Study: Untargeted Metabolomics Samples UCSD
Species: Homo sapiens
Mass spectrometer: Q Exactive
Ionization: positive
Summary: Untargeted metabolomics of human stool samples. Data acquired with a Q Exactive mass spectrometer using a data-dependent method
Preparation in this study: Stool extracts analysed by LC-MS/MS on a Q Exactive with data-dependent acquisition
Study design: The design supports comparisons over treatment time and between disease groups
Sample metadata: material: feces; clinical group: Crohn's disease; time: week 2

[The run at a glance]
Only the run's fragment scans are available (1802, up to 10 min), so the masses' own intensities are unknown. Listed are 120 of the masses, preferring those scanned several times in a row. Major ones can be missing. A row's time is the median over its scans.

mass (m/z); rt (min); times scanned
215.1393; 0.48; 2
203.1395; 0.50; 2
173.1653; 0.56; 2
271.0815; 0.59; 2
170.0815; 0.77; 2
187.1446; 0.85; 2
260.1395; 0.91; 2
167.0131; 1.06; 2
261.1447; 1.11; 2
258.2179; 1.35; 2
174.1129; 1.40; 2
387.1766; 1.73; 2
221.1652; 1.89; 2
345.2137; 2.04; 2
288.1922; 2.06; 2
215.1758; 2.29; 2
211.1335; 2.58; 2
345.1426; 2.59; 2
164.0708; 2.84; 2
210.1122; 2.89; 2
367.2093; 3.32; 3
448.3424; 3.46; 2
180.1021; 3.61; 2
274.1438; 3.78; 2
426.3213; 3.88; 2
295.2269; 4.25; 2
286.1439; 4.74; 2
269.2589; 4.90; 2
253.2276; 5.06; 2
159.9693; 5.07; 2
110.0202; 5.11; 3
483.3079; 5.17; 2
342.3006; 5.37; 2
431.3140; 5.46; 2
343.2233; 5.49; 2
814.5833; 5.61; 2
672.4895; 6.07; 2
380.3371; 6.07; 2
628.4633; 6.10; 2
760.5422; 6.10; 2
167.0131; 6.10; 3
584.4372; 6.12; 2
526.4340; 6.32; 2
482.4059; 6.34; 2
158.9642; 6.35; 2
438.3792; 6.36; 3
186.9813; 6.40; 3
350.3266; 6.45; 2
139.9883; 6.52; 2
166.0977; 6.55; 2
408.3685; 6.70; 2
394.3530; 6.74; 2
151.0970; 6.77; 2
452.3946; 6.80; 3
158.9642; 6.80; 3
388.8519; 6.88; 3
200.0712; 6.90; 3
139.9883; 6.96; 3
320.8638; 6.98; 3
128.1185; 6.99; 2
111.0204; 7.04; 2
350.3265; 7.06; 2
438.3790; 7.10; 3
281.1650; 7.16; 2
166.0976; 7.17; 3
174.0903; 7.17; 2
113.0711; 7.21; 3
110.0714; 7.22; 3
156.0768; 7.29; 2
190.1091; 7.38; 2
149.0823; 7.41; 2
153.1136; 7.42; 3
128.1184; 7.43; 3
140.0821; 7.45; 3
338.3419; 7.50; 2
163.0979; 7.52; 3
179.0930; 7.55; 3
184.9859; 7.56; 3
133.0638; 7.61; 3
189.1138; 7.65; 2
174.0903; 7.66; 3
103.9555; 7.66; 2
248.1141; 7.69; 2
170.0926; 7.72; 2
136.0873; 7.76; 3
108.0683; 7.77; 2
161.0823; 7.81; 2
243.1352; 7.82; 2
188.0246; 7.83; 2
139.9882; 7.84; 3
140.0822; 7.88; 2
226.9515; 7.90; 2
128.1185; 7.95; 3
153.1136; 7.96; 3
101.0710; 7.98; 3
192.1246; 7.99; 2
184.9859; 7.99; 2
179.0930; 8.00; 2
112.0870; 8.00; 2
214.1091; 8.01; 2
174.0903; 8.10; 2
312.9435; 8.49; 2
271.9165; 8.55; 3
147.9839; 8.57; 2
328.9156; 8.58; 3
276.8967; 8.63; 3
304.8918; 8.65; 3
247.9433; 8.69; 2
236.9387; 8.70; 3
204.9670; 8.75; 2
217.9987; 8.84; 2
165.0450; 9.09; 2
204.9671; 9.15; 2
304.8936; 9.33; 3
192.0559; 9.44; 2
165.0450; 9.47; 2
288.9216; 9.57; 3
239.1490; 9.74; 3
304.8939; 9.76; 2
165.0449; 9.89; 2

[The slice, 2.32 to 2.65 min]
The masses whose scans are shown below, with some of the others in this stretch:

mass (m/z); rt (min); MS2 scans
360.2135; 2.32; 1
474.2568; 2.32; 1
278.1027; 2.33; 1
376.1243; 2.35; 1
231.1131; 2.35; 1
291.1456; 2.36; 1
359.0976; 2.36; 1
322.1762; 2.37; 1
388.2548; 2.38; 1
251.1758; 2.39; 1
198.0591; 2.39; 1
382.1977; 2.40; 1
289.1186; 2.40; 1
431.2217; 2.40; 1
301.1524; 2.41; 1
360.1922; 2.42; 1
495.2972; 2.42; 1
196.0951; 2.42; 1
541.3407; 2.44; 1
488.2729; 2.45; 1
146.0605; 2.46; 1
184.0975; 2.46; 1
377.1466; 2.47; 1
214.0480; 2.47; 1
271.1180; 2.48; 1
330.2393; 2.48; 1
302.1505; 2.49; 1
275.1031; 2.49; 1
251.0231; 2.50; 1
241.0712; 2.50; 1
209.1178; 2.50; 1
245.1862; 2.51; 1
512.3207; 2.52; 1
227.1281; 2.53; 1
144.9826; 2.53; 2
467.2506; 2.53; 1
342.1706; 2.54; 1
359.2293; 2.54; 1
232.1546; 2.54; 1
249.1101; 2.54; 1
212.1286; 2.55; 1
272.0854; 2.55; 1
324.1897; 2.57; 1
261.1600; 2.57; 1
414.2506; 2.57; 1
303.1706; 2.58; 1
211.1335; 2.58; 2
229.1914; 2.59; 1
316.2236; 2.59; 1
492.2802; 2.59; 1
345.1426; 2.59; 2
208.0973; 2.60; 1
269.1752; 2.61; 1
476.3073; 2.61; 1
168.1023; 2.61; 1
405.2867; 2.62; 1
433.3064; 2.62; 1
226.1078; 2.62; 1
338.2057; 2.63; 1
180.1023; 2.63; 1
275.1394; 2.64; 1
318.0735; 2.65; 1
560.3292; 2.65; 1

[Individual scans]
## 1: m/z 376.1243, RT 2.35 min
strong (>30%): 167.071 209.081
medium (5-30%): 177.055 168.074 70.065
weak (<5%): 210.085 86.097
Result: Ion formula probably C15H22NO10+. This spectrum alone may not be enough to confirm it.
Peak formulas, by exact mass:
m/z 209.081 C11H13O4+ loss of C4H9NO6
m/z 177.055 C10H9O3+ loss of C5H13NO7
m/z 167.071 C9H11O3+
m/z 86.097 C5H12N+
m/z 70.065 C4H8N+

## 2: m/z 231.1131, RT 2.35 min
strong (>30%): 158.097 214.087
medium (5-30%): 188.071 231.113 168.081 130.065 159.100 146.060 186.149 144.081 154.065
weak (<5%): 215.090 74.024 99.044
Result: Tetrahydroharman-3-carboxylic acid, C13H14N2O2, [M+H]+, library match (level 2). SMILES CC1NC(C(=O)O)Cc2c1[nH]c1ccccc21.
Peak formulas, by exact mass:
m/z 231.113 precursor
m/z 214.087 C13H12NO2+ loss of NH3
m/z 188.071 C11H10NO2+ loss of C2H5N
m/z 168.081 C12H10N+ loss of CH5NO2
m/z 158.097 C11H12N+ loss of C2H3NO2
m/z 154.065 C11H8N+ loss of C2H7NO2
m/z 146.060 C9H8NO+ loss of C4H7NO
m/z 144.081 C10H10N+ loss of C3H5NO2
m/z 130.065 C9H8N+ indolylmethyl (quinolinium)
m/z 74.024 C2H4NO2+ loss of C11H11N

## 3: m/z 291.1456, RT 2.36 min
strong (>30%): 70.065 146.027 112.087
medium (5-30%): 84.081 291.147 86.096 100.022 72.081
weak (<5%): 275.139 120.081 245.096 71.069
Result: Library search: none. Formula: undetermined. Fragments with one fitting formula: 112.087 C5H10N3+, 86.096 C5H12N+, 84.081 C5H10N+, 72.081 C4H10N+, 70.065 C4H8N+.

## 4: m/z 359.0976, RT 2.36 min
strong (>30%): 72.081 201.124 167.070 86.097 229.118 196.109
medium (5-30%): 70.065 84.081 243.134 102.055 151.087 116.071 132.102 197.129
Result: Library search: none. Formula: undetermined. Fragments with one fitting formula: 151.087 C8H11N2O+, 132.102 C6H14NO2+, 116.071 C5H10NO2+, 102.055 C4H8NO2+, 86.097 C5H12N+, 84.081 C5H10N+, 72.081 C4H10N+, 70.065 C4H8N+.

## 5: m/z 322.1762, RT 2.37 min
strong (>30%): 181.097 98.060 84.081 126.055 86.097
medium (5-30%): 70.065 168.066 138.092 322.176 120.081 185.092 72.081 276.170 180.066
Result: Ion formula C16H24N3O4+; adduct and structure open.
Peak formulas, by exact mass:
m/z 322.176 precursor
m/z 276.170 C15H22N3O2+ loss of CH2O2
m/z 185.092 C8H13N2O3+ loss of C8H11NO
m/z 181.097 C9H13N2O2+ loss of C7H11NO2
m/z 180.066 C9H10NO3+ loss of C7H14N2O
m/z 168.066 C8H10NO3+ loss of C8H14N2O
m/z 138.092 C8H12NO+ loss of C8H12N2O3
m/z 126.055 C6H8NO2+ loss of C10H16N2O2
m/z 120.081 C8H10N+
m/z 98.060 C5H8NO+
m/z 86.097 C5H12N+
m/z 84.081 C5H10N+
m/z 72.081 C4H10N+
m/z 70.065 C4H8N+

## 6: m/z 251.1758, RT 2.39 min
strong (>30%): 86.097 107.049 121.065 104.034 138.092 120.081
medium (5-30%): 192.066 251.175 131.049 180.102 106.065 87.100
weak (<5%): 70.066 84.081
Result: Ion formula probably C14H23N2O2+. Class: Carboxylic acids and derivatives.
Peak formulas, by exact mass:
m/z 251.175 precursor
m/z 180.102 C10H14NO2+ loss of C4H9N
m/z 138.092 C8H12NO+ loss of C6H11NO
m/z 131.049 C9H7O+
m/z 121.065 C8H9O+ loss of C6H14N2O
m/z 120.081 C8H10N+ loss of C6H13NO2
m/z 107.049 C7H7O+ loss of C7H16N2O
m/z 106.065 C7H8N+ loss of C7H15NO2
m/z 86.097 C5H12N+ loss of C9H11NO2
m/z 84.081 C5H10N+ loss of C9H13NO2
m/z 70.066 C4H8N+ loss of C10H15NO2

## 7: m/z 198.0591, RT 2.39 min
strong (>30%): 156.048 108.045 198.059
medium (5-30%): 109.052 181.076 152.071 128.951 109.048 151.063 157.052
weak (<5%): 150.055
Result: Ion formula probably C9H12NO2S+.
Peak formulas, by exact mass:
m/z 198.059 precursor
m/z 156.048 C7H10NOS+ loss of C2H2O
m/z 152.071 C8H10NO2+ loss of CH2S
m/z 150.055 C8H8NO2+ loss of CH4S
m/z 109.052 C6H7NO+•
m/z 108.045 C6H6NO+ loss of C3H6OS

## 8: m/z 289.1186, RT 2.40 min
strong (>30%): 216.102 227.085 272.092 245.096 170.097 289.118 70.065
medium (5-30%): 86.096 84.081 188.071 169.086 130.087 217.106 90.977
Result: Likely formula C15H16N2O4 ([M+H]+, ion C15H17N2O4+).
Peak formulas, by exact mass:
m/z 289.118 precursor
m/z 272.092 C15H14NO4+ loss of NH3
m/z 216.102 C13H14NO2+ loss of C2H3NO2
m/z 188.071 C11H10NO2+ loss of C4H7NO2
m/z 170.097 C12H12N+ loss of C3H5NO4
m/z 169.086 C9H13O3+ loss of C6H4N2O
m/z 130.087 C6H12NO2+ loss of C9H5NO2
m/z 86.096 C5H12N+
m/z 84.081 C5H10N+
m/z 70.065 C4H8N+
Candidates for C15H16N2O4 [M+H]+, with the chance of each:
0.50 O=C(O)CCC1NC(C(=O)O)Cc2c1[nH]c1ccccc21
0.05 O=C(O)CCC1(C(=O)O)NCCc2c1[nH]c1ccccc21
0.45 something else

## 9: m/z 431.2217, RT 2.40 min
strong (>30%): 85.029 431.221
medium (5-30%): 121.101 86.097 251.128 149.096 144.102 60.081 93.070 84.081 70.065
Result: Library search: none. Formula candidates: C20H35N2O6S+, score 0.50. Fragments with one fitting formula: 149.096 C10H13O+, 144.102 C7H14NO2+, 121.101 C9H13+, 93.070 C7H9+, 86.097 C5H12N+, 85.029 C4H5O2+, 84.081 C5H10N+, 70.065 C4H8N+, 60.081 C3H10N+.

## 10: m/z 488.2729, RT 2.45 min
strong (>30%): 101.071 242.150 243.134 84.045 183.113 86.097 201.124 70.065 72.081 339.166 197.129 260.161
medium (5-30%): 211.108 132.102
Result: Likely formula C21H37N5O8 ([M+H]+, ion C21H38N5O8+).
Peak formulas, by exact mass:
m/z 339.166 C15H23N4O5+ loss of C6H15NO3
m/z 260.161 C11H22N3O4+
m/z 243.134 C11H19N2O4+
m/z 242.150 C11H20N3O3+
m/z 211.108 C10H15N2O3+
m/z 201.124 C9H17N2O3+
m/z 197.129 C10H17N2O2+
m/z 183.113 C9H15N2O2+
m/z 132.102 C6H14NO2+
m/z 101.071 C4H9N2O+
m/z 86.097 C5H12N+
m/z 84.045 C4H6NO+
m/z 72.081 C4H10N+
m/z 70.065 C4H8N+

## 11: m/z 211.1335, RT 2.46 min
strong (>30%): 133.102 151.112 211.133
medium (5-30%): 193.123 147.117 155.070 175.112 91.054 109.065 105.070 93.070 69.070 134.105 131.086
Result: [M+H]+, C12H18O3, CCC=CCC1C(=O)CCC1CC(=O)O, Jasmonic acid [level 2]. (Lipids and lipid-like molecules / Fatty Acyls).
Peak formulas, by exact mass:
m/z 211.133 precursor
m/z 193.123 C12H17O2+ loss of H2O
m/z 175.112 C12H15O+ loss of 2 H2O
m/z 155.070 C8H11O3+ loss of C4H8
m/z 151.112 C10H15O+ loss of C2H4O2
m/z 147.117 C11H15+ loss of CH2O2 + H2O
m/z 133.102 C10H13+ loss of C2H6O3
m/z 131.086 C10H11+
m/z 109.065 C7H9O+ loss of C5H10O2
m/z 105.070 C8H9+ loss of C4H10O3
m/z 93.070 C7H9+ loss of C5H10O3
m/z 91.054 C7H7+ loss of C5H12O3
m/z 69.070 C5H9+ loss of C7H10O3

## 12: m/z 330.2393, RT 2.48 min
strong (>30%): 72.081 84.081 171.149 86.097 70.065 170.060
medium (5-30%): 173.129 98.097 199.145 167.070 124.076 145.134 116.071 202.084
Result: Likely formula C16H31N3O4 ([M+H]+, ion C16H32N3O4+). This scan alone may not settle the call.
Peak formulas, by exact mass:
m/z 199.145 C10H19N2O2+ loss of C6H13NO2
m/z 173.129 C8H17N2O2+ loss of C8H15NO2
m/z 171.149 C9H19N2O+ loss of C7H13NO3
m/z 170.060 C11H8NO+
m/z 167.070 C9H11O3+
m/z 145.134 C7H17N2O+ loss of C9H15NO3
m/z 124.076 C7H10NO+
m/z 116.071 C5H10NO2+
m/z 98.097 C6H12N+
m/z 86.097 C5H12N+
m/z 84.081 C5H10N+
m/z 72.081 C4H10N+
m/z 70.065 C4H8N+

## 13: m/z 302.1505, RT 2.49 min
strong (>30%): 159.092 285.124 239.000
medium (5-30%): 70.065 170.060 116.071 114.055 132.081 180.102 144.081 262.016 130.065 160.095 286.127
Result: [M+H]+ of C16H19N3O3; a weak lead is trp-pro, NC(Cc1c[nH]c2ccccc12)C(=O)N1CCCC1C(=O)O or something close to it. Class: Carboxylic acids and derivatives.
Peak formulas, by exact mass:
m/z 285.124 C16H17N2O3+ loss of NH3
m/z 180.102 C10H14NO2+ loss of C6H6N2O
m/z 170.060 C11H8NO+ loss of C5H12N2O2
m/z 159.092 C10H11N2+ loss of C6H9NO3
m/z 144.081 C10H10N+ loss of C6H10N2O3
m/z 132.081 C9H10N+ loss of C7H10N2O3
m/z 130.065 C9H8N+ loss of C7H12N2O3
m/z 116.071 C5H10NO2+ loss of C11H10N2O
m/z 114.055 C5H8NO2+ loss of C11H12N2O
m/z 70.065 C4H8N+

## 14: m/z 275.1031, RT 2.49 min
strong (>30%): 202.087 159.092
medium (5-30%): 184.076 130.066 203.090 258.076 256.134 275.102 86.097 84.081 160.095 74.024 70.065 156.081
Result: Likely formula C14H14N2O4 ([M+H]+, ion C14H15N2O4+).
Peak formulas, by exact mass:
m/z 275.102 precursor
m/z 258.076 C14H12NO4+ loss of NH3
m/z 202.087 C12H12NO2+ loss of C2H3NO2
m/z 184.076 C12H10NO+ loss of C2H5NO3
m/z 159.092 C10H11N2+ loss of C4H4O4
m/z 156.081 C11H10N+ loss of C3H5NO4
m/z 130.066 C9H8N+ loss of C5H7NO4
m/z 84.081 C5H10N+ loss of C9H5NO4
m/z 74.024 C2H4NO2+
m/z 70.065 C4H8N+
Candidates for C14H14N2O4 [M+H]+, with the chance of each:
0.31 CC1(C(=O)O)NC(C(=O)O)Cc2c1[nH]c1ccccc21
0.09 O=C(O)CC1NC(C(=O)O)Cc2c1[nH]c1ccccc21 (in silico)
0.03 3-(1H-indol-3-yl)-2-(2-oxopropanoylamino)propanoic acid, CC(=O)C(=O)NC(Cc1c[nH]c2ccccc12)C(=O)O (in silico)
0.57 something else

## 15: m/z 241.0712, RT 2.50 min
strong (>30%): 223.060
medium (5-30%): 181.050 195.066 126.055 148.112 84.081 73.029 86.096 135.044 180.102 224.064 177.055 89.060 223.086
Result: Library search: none. Formula: undetermined. Mass differences fit H2O to 223.060, CH2O2 to 195.066, C2H4O2 to 181.050, CH2O2 + H2O to 177.055. Fragments with one fitting formula: 89.060 C4H9O2+, 73.029 C3H5O2+.

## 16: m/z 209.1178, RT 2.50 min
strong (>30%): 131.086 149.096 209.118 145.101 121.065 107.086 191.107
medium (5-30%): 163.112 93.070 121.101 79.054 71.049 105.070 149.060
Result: Ion formula C12H17O3+; adduct and structure open.
Peak formulas, by exact mass:
m/z 209.118 precursor
m/z 191.107 C12H15O2+ loss of H2O
m/z 163.112 C11H15O+ loss of CH2O2
m/z 149.096 C10H13O+ loss of C2H4O2
m/z 149.060 C9H9O2+ loss of C3H8O
m/z 145.101 C11H13+ loss of CH2O2 + H2O
m/z 131.086 C10H11+ loss of C2H6O3
m/z 121.101 C9H13+ loss of C3H4O3
m/z 121.065 C8H9O+ loss of C4H8O2
m/z 107.086 C8H11+ loss of C4H6O3
m/z 105.070 C8H9+ loss of C4H8O3
m/z 93.070 C7H9+ loss of C5H8O3
m/z 79.054 C6H7+ loss of C6H10O3
m/z 71.049 C4H7O+ loss of C8H10O2

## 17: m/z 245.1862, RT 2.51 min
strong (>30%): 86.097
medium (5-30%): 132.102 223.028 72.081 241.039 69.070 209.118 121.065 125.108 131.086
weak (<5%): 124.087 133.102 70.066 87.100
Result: [M+H]+ of C12H24N2O3. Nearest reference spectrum H-Leu-Ile-OH, CCC(C)C(NC(=O)C(N)CC(C)C)C(=O)O; the fit is partial, so an isomer is as likely. Class: Organic acids and derivatives / Carboxylic acids and derivatives.
Peak formulas, by exact mass:
m/z 133.102 C10H13+
m/z 132.102 C6H14NO2+ loss of C6H11NO
m/z 86.097 C5H12N+ loss of C7H13NO3
m/z 72.081 C4H10N+ loss of C8H15NO3
m/z 70.066 C4H8N+ loss of C8H17NO3
m/z 69.070 C5H9+ loss of C7H16N2O3

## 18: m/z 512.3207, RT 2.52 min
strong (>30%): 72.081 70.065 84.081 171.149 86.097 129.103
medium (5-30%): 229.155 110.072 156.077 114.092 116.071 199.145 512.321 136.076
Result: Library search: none. Formula: undetermined. Fragments with one fitting formula: 171.149 C9H19N2O+, 156.077 C6H10N3O2+, 136.076 C8H10NO+, 129.103 C6H13N2O+, 116.071 C5H10NO2+, 114.092 C6H12NO+, 110.072 C5H8N3+, 86.097 C5H12N+, 84.081 C5H10N+, 72.081 C4H10N+, 70.065 C4H8N+.

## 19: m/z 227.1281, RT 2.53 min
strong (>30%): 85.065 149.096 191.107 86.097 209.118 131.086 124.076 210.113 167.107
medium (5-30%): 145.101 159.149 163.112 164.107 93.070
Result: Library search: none. Formula: undetermined. Mass differences fit H2O to 209.118, 2 H2O to 191.107, C2H4O2 to 167.107, CH2O2 + H2O to 163.112. Fragments with one fitting formula: 164.107 C10H14NO+, 163.112 C11H15O+, 149.096 C10H13O+, 93.070 C7H9+, 86.097 C5H12N+, 85.065 C5H9O+.

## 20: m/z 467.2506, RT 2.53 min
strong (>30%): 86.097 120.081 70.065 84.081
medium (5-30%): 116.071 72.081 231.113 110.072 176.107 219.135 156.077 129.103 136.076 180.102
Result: Likely formula C22H34N4O7 ([M+H]+, ion C22H35N4O7+). Class: Polypeptides.
Peak formulas, by exact mass:
m/z 231.113 C13H15N2O2+
m/z 219.135 C9H19N2O4+
m/z 180.102 C10H14NO2+
m/z 176.107 C11H14NO+
m/z 156.077 C6H10N3O2+
m/z 136.076 C8H10NO+
m/z 129.103 C6H13N2O+
m/z 120.081 C8H10N+
m/z 116.071 C5H10NO2+
m/z 110.072 C5H8N3+
m/z 86.097 C5H12N+
m/z 84.081 C5H10N+
m/z 72.081 C4H10N+
m/z 70.065 C4H8N+
Candidates for C22H34N4O7 [M+H]+, with the chance of each:
0.15 CCC(C)C(NC(=O)C(NC(=O)C(N)Cc1ccccc1)C(C)O)C(=O)NC(CO)C(=O)O (in silico)
0.85 something else

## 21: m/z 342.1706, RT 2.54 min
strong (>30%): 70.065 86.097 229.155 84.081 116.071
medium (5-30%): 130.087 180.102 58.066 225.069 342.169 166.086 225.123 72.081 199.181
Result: Likely formula C20H24NO4 ([M]+, ion C20H24NO4+).
Peak formulas, by exact mass:
m/z 342.169 precursor
m/z 180.102 C10H14NO2+ loss of C10H10O2
m/z 166.086 C9H12NO2+ loss of C11H12O2
m/z 130.087 C6H12NO2+
m/z 116.071 C5H10NO2+
m/z 86.097 C5H12N+
m/z 84.081 C5H10N+
m/z 72.081 C4H10N+
m/z 70.065 C4H8N+
m/z 58.066 C3H8N+
Candidates, with the chance of each:
0.11 Magnoflorine, COc1cc2c3c(c1[O-])-c1c(ccc(OC)c1O)CC3[N+](C)(C)CC2 as [M]+
0.07 COc1cc2c(cc1O)CC1c3c(cc(O)c(OC)c3-2)CC[N+]1(C)C as [M]+
0.06 CCN1CCc2cc(OC)c(O)c3c2C1Cc1cc(O)c(OC)cc1-3 as [M+H]+
0.05 COc1ccc2c(c1O)-c1c(OC)c(O)cc3c1C(C2)[N+](C)(C)CC3 as [M]+
0.04 COc1cc2c3c(c1O)-c1c(ccc(O)c1OC)CC3[N+](C)(C)CC2 as [M]+
0.67 something else

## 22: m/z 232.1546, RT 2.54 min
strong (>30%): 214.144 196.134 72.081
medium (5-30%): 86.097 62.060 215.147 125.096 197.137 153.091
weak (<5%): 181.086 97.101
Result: Ion formula C11H22NO4+; adduct and structure open.
Peak formulas, by exact mass:
m/z 214.144 C11H20NO3+ loss of H2O
m/z 196.134 C11H18NO2+ loss of 2 H2O
m/z 153.091 C9H13O2+
m/z 125.096 C8H13O+ loss of C3H9NO3
m/z 97.101 C7H13+ loss of C4H9NO4
m/z 86.097 C5H12N+ loss of C6H10O4
m/z 72.081 C4H10N+ loss of C7H12O4
m/z 62.060 C2H8NO+ loss of C9H14O3

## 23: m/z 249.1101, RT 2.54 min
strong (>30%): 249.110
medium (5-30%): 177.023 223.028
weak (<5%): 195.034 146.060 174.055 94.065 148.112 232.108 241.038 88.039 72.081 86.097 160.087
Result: Ion formula probably C12H18NaO4+. This scan alone may not settle the call.

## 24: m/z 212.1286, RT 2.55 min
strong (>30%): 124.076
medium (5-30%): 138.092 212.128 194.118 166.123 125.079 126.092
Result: Ion formula C11H18NO3+; adduct and structure open.
Peak formulas, by exact mass:
m/z 212.128 precursor
m/z 194.118 C11H16NO2+ loss of H2O
m/z 166.123 C10H16NO+ loss of CH2O2
m/z 138.092 C8H12NO+ loss of C3H6O2
m/z 126.092 C7H12NO+ loss of C4H6O2
m/z 124.076 C7H10NO+ loss of C4H8O2

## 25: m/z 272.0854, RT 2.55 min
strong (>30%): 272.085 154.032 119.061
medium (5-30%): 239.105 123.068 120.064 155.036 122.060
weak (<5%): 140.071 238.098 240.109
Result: [M+H]+ of C14H13N3OS, probably Cc1c(CSc2nc3ccccc3[nH]2)[nH]ccc1=O. Class: Benzimidazoles.
Peak formulas, by exact mass:
m/z 272.085 precursor
m/z 239.105 C14H13N3O+•
m/z 238.098 C14H12N3O+ loss of H2S
m/z 154.032 C7H8NOS+ loss of C7H6N2
m/z 122.060 C7H8NO+ loss of C7H6N2S
m/z 119.061 C7H7N2+ loss of C7H7NOS
Candidates for C14H13N3OS [M+H]+, with the chance of each:
0.71 Cc1c(CSc2nc3ccccc3[nH]2)[nH]ccc1=O
0.29 something else

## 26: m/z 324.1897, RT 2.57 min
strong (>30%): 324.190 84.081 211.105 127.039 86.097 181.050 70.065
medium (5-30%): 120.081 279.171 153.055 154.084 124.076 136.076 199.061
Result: Likely formula C14H27N3O4 ([M+Na]+, ion C14H27N3NaO4+). This scan alone may not settle the call.
Peak formulas, by exact mass:
m/z 324.190 precursor
m/z 211.105 C8H16N2NaO3+ loss of C6H11NO
m/z 154.084 C6H13NNaO2+ loss of C8H14N2O2
m/z 153.055 C8H9O3+
m/z 136.076 C8H10NO+
m/z 127.039 C6H7O3+ loss of C8H20N3NaO
m/z 124.076 C7H10NO+
m/z 120.081 C8H10N+
m/z 86.097 C5H12N+
m/z 84.081 C5H10N+
m/z 70.065 C4H8N+

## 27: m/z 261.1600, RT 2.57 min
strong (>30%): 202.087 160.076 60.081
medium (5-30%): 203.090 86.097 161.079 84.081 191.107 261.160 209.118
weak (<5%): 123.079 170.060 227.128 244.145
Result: [M]+ of C15H21N2O2; best candidate, uncertain: COC(=O)C(Cc1c[nH]c2ccccc12)[N+](C)(C)C. Class: Carboxylic acids and derivatives.
Peak formulas, by exact mass:
m/z 261.160 precursor
m/z 202.087 C12H12NO2+ loss of C3H9N
m/z 191.107 C12H15O2+ loss of C3H6N2
m/z 160.076 C10H10NO+ loss of C5H11NO
m/z 86.097 C5H12N+ loss of C10H9NO2
m/z 84.081 C5H10N+ loss of C10H11NO2
m/z 60.081 C3H10N+
Candidates for C15H21N2O2 [M]+, with the chance of each:
0.70 COC(=O)C(Cc1c[nH]c2ccccc12)[N+](C)(C)C
0.30 something else

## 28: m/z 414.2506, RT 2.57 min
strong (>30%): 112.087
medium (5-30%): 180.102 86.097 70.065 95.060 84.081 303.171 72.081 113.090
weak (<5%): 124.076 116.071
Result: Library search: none. Formula candidates: C22H32N5O3+, score 0.39. Fragments with one fitting formula: 112.087 C5H10N3+, 95.060 C5H7N2+, 86.097 C5H12N+, 84.081 C5H10N+, 72.081 C4H10N+, 70.065 C4H8N+.

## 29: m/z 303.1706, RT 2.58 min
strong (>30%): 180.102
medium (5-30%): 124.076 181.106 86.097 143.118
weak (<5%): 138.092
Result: Ion formula probably C17H23N2O3+.
Peak formulas, by exact mass:
m/z 180.102 C10H14NO2+ loss of C7H9NO
m/z 143.118 C7H15N2O+ loss of C10H8O2
m/z 138.092 C8H12NO+ loss of C9H11NO2
m/z 124.076 C7H10NO+ loss of C10H13NO2
m/z 86.097 C5H12N+

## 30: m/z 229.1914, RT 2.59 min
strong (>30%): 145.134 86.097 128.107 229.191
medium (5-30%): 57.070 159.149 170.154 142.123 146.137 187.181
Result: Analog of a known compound (CCC(=O)NCCCCCNC(C)=O); mass difference +28.0313, +C2H4. Formula C12H24N2O2, [M+H]+. The formula is firmer than the structure.
Peak formulas, by exact mass:
m/z 229.191 precursor
m/z 187.181 C10H23N2O+ loss of C2H2O
m/z 170.154 C10H20NO+ loss of C2H5NO
m/z 159.149 C8H19N2O+ loss of C4H6O
m/z 145.134 C7H17N2O+ loss of C5H8O
m/z 142.123 C8H16NO+ loss of C4H9NO
m/z 128.107 C7H14NO+ loss of C5H11NO
m/z 86.097 C5H12N+ loss of C7H13NO2

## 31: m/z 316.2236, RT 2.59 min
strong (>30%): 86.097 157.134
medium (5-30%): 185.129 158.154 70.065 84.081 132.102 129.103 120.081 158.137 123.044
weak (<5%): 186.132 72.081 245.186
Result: Likely formula C15H29N3O4 ([M+H]+, ion C15H30N3O4+).
Peak formulas, by exact mass:
m/z 245.186 C12H25N2O3+ loss of C3H5NO
m/z 185.129 C9H17N2O2+ loss of C6H13NO2
m/z 158.154 C9H20NO+ loss of C6H10N2O3
m/z 157.134 C8H17N2O+ loss of C7H13NO3
m/z 132.102 C6H14NO2+ loss of C9H16N2O2
m/z 129.103 C6H13N2O+ loss of C9H17NO3
m/z 123.044 C7H7O2+
m/z 120.081 C8H10N+
m/z 86.097 C5H12N+
m/z 84.081 C5H10N+
m/z 72.081 C4H10N+
m/z 70.065 C4H8N+
Candidates for C15H29N3O4 [M+H]+, with the chance of each:
0.08 Ala-Ile-Ile, CCC(C)C(NC(=O)C(NC(=O)C(C)N)C(C)CC)C(=O)O
0.06 Ala-Ile-Leu, CCC(C)C(NC(=O)C(C)N)C(=O)NC(CC(C)C)C(=O)O
0.05 Ala-Leu-Ile, CCC(C)C(NC(=O)C(CC(C)C)NC(=O)C(C)N)C(=O)O
0.03 Ala-Leu-Leu, CC(C)CC(NC(=O)C(CC(C)C)NC(=O)C(C)N)C(=O)O
0.78 something else

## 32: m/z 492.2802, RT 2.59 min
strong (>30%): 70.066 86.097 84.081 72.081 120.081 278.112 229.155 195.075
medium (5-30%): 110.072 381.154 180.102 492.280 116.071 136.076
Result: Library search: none. Formula: undetermined. Fragments with one fitting formula: 136.076 C8H10NO+, 120.081 C8H10N+, 116.071 C5H10NO2+, 110.072 C5H8N3+, 86.097 C5H12N+, 84.081 C5H10N+, 72.081 C4H10N+, 70.066 C4H8N+.

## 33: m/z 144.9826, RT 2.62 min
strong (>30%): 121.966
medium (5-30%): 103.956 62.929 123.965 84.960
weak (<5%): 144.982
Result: Reads as inorganic or metal-containing ion.

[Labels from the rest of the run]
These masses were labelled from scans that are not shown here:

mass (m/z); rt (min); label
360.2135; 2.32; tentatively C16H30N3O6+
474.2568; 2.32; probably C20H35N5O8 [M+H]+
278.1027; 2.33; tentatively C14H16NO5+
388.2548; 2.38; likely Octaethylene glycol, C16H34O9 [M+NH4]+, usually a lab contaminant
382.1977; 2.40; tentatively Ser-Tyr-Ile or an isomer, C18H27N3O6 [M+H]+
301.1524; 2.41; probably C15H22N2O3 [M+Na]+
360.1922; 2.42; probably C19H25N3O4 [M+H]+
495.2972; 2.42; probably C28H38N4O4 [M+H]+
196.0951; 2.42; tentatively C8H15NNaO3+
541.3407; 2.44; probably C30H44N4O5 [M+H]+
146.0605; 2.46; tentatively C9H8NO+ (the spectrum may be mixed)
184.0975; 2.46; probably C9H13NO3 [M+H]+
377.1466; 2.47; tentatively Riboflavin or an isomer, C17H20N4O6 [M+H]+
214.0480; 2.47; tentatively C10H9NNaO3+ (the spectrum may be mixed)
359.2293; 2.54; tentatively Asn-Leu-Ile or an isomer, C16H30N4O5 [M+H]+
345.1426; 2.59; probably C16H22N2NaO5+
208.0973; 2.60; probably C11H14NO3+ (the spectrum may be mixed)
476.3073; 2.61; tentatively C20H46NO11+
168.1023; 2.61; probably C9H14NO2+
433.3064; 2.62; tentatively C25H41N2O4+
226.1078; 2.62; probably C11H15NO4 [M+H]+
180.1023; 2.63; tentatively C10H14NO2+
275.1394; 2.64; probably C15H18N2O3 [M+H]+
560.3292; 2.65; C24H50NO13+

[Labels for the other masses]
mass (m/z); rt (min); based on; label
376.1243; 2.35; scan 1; tentatively C15H22NO10+
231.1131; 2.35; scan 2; putatively Tetrahydroharman-3-carboxylic acid, C13H14N2O2 [M+H]+
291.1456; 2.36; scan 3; unknown
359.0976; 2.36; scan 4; unknown
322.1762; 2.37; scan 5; C16H24N3O4+
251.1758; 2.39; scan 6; tentatively C14H23N2O2+
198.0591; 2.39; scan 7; tentatively C9H12NO2S+
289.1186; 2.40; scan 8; probably C15H16N2O4 [M+H]+
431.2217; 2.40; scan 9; unknown
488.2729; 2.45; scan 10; probably C21H37N5O8 [M+H]+
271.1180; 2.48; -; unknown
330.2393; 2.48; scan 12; probably C16H31N3O4 [M+H]+
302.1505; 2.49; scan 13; tentatively trp-pro or an isomer, C16H19N3O3 [M+H]+
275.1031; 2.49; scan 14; probably C14H14N2O4 [M+H]+
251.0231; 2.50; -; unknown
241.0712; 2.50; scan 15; unknown
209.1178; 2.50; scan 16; C12H17O3+
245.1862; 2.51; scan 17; tentatively H-Leu-Ile-OH or an isomer, C12H24N2O3 [M+H]+
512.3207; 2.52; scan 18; unknown
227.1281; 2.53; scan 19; unknown
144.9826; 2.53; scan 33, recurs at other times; probably an inorganic or metal-containing ion (perhaps background, or a peak's tail)
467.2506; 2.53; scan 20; probably C22H34N4O7 [M+H]+
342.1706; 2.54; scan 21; probably C20H24NO4 [M]+
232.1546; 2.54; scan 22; C11H22NO4+
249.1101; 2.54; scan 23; tentatively C12H18NaO4+
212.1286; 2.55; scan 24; C11H18NO3+
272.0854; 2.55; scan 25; likely Cc1c(CSc2nc3ccccc3[nH]2)[nH]ccc1=O, C14H13N3OS [M+H]+
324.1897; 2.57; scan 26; probably C14H27N3O4 [M+Na]+
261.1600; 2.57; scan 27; tentatively COC(=O)C(Cc1c[nH]c2ccccc12)[N+](C)(C)C, C15H21N2O2 [M]+
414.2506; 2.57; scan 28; unknown
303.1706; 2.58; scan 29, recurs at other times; tentatively C17H23N2O3+ (perhaps background, or a peak's tail)
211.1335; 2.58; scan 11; putatively Jasmonic acid, C12H18O3 [M+H]+
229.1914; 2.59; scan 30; probably C12H24N2O2 [M+H]+
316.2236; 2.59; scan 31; probably C15H29N3O4 [M+H]+
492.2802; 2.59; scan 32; unknown
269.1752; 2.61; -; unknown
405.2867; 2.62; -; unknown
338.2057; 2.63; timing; probably [M+Na]+ of the molecule that gives 316.2236 (C15H29N3O4)
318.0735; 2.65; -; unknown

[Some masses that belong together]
- At 2.59 min, 2 masses probably come from one molecule, C15H29N3O4: 316.2236 [M+H]+ and 338.2057 [M+Na]+.